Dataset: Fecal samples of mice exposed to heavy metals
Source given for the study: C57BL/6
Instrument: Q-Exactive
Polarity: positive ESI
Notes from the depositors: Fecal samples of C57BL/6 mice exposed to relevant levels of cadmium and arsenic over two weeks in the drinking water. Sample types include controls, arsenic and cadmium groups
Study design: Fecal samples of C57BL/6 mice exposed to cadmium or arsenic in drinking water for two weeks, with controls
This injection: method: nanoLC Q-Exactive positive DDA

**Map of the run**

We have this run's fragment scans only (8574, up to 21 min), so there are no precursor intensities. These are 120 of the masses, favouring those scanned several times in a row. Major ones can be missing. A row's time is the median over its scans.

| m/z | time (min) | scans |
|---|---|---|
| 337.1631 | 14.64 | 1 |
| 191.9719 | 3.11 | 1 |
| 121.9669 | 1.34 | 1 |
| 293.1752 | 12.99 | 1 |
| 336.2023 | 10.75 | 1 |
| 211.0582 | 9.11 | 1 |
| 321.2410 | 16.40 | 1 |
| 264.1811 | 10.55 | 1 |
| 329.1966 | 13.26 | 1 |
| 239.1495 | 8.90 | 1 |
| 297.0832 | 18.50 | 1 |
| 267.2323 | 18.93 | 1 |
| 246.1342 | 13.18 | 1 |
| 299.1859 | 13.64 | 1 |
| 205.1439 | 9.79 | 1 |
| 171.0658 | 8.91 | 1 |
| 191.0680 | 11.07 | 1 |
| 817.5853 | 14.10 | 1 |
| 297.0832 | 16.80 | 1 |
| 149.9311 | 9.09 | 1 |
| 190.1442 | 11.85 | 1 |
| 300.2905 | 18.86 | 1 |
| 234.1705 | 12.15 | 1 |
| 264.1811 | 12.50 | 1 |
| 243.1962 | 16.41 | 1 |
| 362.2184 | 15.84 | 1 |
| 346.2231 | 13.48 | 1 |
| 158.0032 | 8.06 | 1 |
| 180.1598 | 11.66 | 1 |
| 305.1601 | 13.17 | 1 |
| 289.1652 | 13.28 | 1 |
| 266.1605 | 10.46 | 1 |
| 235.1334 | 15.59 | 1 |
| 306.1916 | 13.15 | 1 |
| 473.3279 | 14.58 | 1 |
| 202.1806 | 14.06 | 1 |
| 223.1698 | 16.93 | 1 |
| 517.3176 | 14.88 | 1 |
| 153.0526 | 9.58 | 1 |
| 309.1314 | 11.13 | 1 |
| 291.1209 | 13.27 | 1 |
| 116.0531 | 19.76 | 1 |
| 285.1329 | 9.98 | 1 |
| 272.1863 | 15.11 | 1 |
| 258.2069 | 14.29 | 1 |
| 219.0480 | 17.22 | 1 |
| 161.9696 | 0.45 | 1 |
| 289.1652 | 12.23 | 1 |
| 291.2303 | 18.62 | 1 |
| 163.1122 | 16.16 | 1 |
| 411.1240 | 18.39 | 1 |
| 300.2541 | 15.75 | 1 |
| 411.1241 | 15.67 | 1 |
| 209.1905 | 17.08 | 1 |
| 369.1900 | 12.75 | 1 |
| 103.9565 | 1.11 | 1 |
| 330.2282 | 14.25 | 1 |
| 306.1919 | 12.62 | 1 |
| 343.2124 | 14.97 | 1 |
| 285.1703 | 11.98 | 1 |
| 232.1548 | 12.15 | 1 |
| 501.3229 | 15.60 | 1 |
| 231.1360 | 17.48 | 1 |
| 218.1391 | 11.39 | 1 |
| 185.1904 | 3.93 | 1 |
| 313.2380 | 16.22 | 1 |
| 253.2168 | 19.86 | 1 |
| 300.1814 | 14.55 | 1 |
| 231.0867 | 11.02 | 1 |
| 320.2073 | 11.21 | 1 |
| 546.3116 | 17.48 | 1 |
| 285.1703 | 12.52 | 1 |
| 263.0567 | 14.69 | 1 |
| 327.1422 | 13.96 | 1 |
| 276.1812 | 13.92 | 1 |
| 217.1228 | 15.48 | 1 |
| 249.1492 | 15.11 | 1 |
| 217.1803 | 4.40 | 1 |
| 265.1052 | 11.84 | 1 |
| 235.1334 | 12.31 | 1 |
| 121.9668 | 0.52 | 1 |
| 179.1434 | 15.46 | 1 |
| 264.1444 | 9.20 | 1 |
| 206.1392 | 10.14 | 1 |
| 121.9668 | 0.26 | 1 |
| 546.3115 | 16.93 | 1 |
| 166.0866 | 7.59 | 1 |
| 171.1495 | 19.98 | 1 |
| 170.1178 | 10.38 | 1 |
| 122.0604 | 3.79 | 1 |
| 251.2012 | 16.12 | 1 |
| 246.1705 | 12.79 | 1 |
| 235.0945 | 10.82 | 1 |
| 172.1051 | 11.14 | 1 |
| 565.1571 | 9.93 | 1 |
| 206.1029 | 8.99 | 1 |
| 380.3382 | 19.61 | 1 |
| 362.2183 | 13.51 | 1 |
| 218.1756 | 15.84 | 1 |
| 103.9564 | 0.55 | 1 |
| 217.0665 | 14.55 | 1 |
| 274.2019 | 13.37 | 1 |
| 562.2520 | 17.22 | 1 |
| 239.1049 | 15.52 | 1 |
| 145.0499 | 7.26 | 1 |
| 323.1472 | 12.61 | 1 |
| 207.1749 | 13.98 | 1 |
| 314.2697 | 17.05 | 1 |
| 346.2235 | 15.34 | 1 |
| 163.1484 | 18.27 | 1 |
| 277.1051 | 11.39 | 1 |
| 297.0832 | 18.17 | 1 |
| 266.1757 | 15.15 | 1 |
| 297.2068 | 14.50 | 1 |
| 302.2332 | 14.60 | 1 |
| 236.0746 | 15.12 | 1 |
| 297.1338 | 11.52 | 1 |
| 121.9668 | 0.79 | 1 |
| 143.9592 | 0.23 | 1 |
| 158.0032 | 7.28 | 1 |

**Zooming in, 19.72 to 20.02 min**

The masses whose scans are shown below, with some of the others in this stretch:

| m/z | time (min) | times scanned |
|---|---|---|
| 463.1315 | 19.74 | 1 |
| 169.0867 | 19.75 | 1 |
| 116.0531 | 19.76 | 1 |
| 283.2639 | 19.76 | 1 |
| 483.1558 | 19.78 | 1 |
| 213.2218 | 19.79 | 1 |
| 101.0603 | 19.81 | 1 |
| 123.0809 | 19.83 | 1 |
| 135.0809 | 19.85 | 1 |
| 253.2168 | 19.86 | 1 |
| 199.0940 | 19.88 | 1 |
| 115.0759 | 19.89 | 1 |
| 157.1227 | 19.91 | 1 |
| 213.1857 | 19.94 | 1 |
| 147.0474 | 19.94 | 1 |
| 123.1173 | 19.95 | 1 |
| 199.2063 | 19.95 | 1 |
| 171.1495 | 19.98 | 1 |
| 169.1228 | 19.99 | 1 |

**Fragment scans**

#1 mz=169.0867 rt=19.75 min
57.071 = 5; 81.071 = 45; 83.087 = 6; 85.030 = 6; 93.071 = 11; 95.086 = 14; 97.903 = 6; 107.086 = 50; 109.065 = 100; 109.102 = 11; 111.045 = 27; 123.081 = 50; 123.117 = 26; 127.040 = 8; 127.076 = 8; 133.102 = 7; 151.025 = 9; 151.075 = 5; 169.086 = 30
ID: Likely formula C9H12O3 ([M+H]+, ion C9H13O3+).
Assigned peaks: 57.071 C4H9+; 81.071 C6H9+; 83.087 C6H11+; 85.030 C4H5O2+; 93.071 C7H9+; 95.086 C7H11+; 107.086 C8H11+; 109.065 C7H9O+; 111.045 C6H7O2+; 123.081 C8H11O+; 127.040 C6H7O3+; 127.076 C7H11O2+; 169.086 C9H13O3+ (precursor)

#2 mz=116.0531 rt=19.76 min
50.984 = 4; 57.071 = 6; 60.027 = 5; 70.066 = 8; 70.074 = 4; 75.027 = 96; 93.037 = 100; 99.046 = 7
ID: Reads as aluminium adduct ion (AlC3H9N2O+).

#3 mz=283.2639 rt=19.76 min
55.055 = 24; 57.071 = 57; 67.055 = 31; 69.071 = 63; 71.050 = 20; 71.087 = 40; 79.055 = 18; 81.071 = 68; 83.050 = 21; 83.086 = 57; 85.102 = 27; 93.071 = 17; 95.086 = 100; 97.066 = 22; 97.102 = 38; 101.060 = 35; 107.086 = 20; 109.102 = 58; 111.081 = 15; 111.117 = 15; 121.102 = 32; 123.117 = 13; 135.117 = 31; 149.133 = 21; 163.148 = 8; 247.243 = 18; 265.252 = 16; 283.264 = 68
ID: Likely formula C18H34O2 ([M+H]+, ion C18H35O2+).
Assigned peaks: 55.055 C4H7+; 57.071 C4H9+; 67.055 C5H7+; 69.071 C5H9+; 71.050 C4H7O+; 71.087 C5H11+; 79.055 C6H7+; 81.071 C6H9+; 83.050 C5H7O+; 83.086 C6H11+; 85.102 C6H13+; 93.071 C7H9+; 95.086 C7H11+; 97.066 C6H9O+; 97.102 C7H13+; 101.060 C5H9O2+; 107.086 C8H11+; 109.102 C8H13+; 111.081 C7H11O+; 111.117 C8H15+; 121.102 C9H13+; 123.117 C9H15+; 135.117 C10H15+; 149.133 C11H17+; 247.243 C18H31+; 283.264 C18H35O2+ (precursor)

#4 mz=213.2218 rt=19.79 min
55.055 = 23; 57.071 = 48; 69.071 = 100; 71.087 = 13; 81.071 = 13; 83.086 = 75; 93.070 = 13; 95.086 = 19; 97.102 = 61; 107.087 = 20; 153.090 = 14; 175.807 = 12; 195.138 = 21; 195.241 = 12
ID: Likely formula C14H28O ([M+H]+, ion C14H29O+).
Assigned peaks: 55.055 C4H7+; 57.071 C4H9+; 69.071 C5H9+; 71.087 C5H11+; 81.071 C6H9+; 83.086 C6H11+; 95.086 C7H11+; 97.102 C7H13+

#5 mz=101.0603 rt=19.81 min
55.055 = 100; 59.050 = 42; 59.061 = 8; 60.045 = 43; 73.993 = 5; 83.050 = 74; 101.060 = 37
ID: Likely formula C5H8O2 ([M+H]+, ion C5H9O2+). Class: Lactones.
Assigned peaks: 55.055 C4H7+; 59.050 C3H7O+; 83.050 C5H7O+; 101.060 C5H9O2+ (precursor)
Possible structures for C5H8O2 [M+H]+ (probability): Gamma-Valerolactone, CC1CCC(=O)O1 0.27; 4-ethyloxetan-2-one, CCC1CC(=O)O1 0.04; 5-valerolactone, O=C1CCCCO1 0.04; pent-2-enoic acid, CCC=CC(=O)O 0.04; not listed 0.61

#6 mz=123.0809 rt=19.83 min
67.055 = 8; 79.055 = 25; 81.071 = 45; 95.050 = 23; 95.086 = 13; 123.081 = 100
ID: The ion is C8H11O+.
Assigned peaks: 67.055 C5H7+; 79.055 C6H7+; 81.071 C6H9+; 95.050 C6H7O+; 95.086 C7H11+; 123.081 C8H11O+ (precursor)

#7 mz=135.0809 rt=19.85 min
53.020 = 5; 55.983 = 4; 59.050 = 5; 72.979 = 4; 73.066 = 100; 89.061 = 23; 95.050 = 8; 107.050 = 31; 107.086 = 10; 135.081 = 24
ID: The ion is C9H11O+.

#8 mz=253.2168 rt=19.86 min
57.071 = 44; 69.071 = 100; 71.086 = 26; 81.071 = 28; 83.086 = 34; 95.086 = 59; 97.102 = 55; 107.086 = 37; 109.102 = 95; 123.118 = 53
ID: The ion is C16H29O2+.
Assigned peaks: 57.071 C4H9+; 69.071 C5H9+; 71.086 C5H11+; 81.071 C6H9+; 83.086 C6H11+; 95.086 C7H11+; 97.102 C7H13+; 107.086 C8H11+; 109.102 C8H13+; 123.118 C9H15+

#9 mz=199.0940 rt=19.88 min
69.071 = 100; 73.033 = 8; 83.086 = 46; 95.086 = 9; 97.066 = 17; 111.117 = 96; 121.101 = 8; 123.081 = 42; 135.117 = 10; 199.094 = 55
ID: Tentative composition C8H16NaO4+.
Assigned peaks: 69.071 C5H9+; 83.086 C6H11+; 95.086 C7H11+; 97.066 C6H9O+; 123.081 C8H11O+; 199.094 C8H16NaO4+ (precursor)

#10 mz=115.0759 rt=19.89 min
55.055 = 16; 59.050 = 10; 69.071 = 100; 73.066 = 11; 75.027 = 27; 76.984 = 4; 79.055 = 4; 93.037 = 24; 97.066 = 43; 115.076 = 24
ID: The ion is C6H11O2+.
Assigned peaks: 55.055 C4H7+; 59.050 C3H7O+; 69.071 C5H9+; 73.066 C4H9O+; 79.055 C6H7+; 97.066 C6H9O+; 115.076 C6H11O2+ (precursor)

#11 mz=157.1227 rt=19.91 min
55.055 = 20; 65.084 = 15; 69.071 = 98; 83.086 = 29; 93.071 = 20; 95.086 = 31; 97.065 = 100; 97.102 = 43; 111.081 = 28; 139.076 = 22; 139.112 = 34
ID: Likely formula C9H16O2 ([M+H]+, ion C9H17O2+). Class: Lactones.
Assigned peaks: 55.055 C4H7+; 69.071 C5H9+; 83.086 C6H11+; 93.071 C7H9+; 95.086 C7H11+; 97.065 C6H9O+; 97.102 C7H13+; 111.081 C7H11O+; 139.112 C9H15O+
Possible structures for C9H16O2 [M+H]+ (probability): Hept-trans-2-en-1-yl acetate, CCCCC=CCOC(C)=O 0.03; hex-2-en-1-yl propanoate, CCCC=CCOC(=O)CC 0.03; Delta-nonalactone, CCCCC1CCCC(=O)O1 0.03; Allyl hexanoate, C=CCOC(=O)CCCCC 0.03; not listed 0.88

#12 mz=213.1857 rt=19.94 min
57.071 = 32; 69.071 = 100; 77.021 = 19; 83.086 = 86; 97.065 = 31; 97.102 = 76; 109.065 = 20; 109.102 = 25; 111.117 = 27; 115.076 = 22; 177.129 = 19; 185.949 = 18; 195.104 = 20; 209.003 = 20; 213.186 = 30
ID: Likely formula C13H24O2 ([M+H]+, ion C13H25O2+).
Assigned peaks: 57.071 C4H9+; 69.071 C5H9+; 83.086 C6H11+; 97.065 C6H9O+; 97.102 C7H13+; 109.065 C7H9O+; 109.102 C8H13+; 111.117 C8H15+; 115.076 C6H11O2+; 213.186 C13H25O2+ (precursor)
Possible structures for C13H24O2 [M+H]+ (probability): 5Z-Undecenyl acetate, CCCCCC=CCCCCOC(C)=O 0.12; citronellyl propionate, CCC(=O)OCCC(C)CCC=C(C)C 0.03; not listed 0.85

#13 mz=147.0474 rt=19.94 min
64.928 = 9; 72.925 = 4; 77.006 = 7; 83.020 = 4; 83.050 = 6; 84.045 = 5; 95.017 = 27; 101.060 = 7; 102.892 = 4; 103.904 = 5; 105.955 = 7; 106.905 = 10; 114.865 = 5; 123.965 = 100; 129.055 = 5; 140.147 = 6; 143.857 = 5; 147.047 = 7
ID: Fragments with one fitting formula: 101.060 C5H9O2+, 83.050 C5H7O+. No confident formula. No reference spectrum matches.

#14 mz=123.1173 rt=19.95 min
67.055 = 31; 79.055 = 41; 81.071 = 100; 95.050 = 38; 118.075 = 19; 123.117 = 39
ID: The ion is C9H15+.
Assigned peaks: 67.055 C5H7+; 79.055 C6H7+; 81.071 C6H9+; 123.117 C9H15+ (precursor)

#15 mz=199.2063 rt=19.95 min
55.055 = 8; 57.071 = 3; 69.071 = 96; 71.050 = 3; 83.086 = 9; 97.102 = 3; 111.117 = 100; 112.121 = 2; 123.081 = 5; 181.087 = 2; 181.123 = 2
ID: Likely formula C13H26O ([M+H]+, ion C13H27O+).
Assigned peaks: 55.055 C4H7+; 69.071 C5H9+; 83.086 C6H11+; 111.117 C8H15+

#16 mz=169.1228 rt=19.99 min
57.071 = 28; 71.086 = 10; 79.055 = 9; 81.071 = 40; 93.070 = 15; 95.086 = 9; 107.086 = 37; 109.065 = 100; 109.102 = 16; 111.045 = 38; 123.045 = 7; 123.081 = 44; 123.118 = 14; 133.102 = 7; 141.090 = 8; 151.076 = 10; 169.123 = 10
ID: The ion is C10H17O2+.
Assigned peaks: 57.071 C4H9+; 71.086 C5H11+; 79.055 C6H7+; 81.071 C6H9+; 93.070 C7H9+; 95.086 C7H11+; 107.086 C8H11+; 109.065 C7H9O+; 109.102 C8H13+; 111.045 C6H7O2+; 123.081 C8H11O+; 123.118 C9H15+; 133.102 C10H13+; 169.123 C10H17O2+ (precursor)

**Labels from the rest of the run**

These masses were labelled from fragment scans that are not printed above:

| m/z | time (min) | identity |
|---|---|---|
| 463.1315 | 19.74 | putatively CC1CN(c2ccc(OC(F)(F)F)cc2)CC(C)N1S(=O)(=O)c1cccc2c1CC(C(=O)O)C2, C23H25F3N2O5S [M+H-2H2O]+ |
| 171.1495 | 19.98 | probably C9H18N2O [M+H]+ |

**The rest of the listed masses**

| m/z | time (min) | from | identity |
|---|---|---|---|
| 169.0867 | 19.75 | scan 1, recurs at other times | probably C9H12O3 [M+H]+ (perhaps background, or a peak's tail) |
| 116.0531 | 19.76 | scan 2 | probably an aluminium adduct ion |
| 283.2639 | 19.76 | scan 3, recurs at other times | probably C18H34O2 [M+H]+ (perhaps background, or a peak's tail) |
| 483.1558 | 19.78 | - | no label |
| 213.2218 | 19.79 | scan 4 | probably C14H28O [M+H]+ |
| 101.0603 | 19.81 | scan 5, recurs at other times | probably C5H8O2 [M+H]+ (perhaps background, or a peak's tail) |
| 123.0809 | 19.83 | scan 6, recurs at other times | C8H11O+ (perhaps background, or a peak's tail) |
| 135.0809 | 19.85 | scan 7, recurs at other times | probably C9H11O+ (perhaps background, or a peak's tail) |
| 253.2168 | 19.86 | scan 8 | C16H29O2+ |
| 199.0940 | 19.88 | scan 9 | tentatively C8H16NaO4+ |
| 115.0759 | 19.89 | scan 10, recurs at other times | C6H11O2+ (perhaps background, or a peak's tail) |
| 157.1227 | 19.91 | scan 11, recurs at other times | probably C9H16O2 [M+H]+ (perhaps background, or a peak's tail) |
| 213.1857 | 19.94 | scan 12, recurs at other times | probably C13H24O2 [M+H]+ (perhaps background, or a peak's tail) |
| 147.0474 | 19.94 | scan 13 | no label |
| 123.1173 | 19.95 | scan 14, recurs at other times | C9H15+ (perhaps background, or a peak's tail) |
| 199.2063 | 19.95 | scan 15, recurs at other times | probably C13H26O [M+H]+ (perhaps background, or a peak's tail) |
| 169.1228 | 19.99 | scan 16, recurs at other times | C10H17O2+ (perhaps background, or a peak's tail) |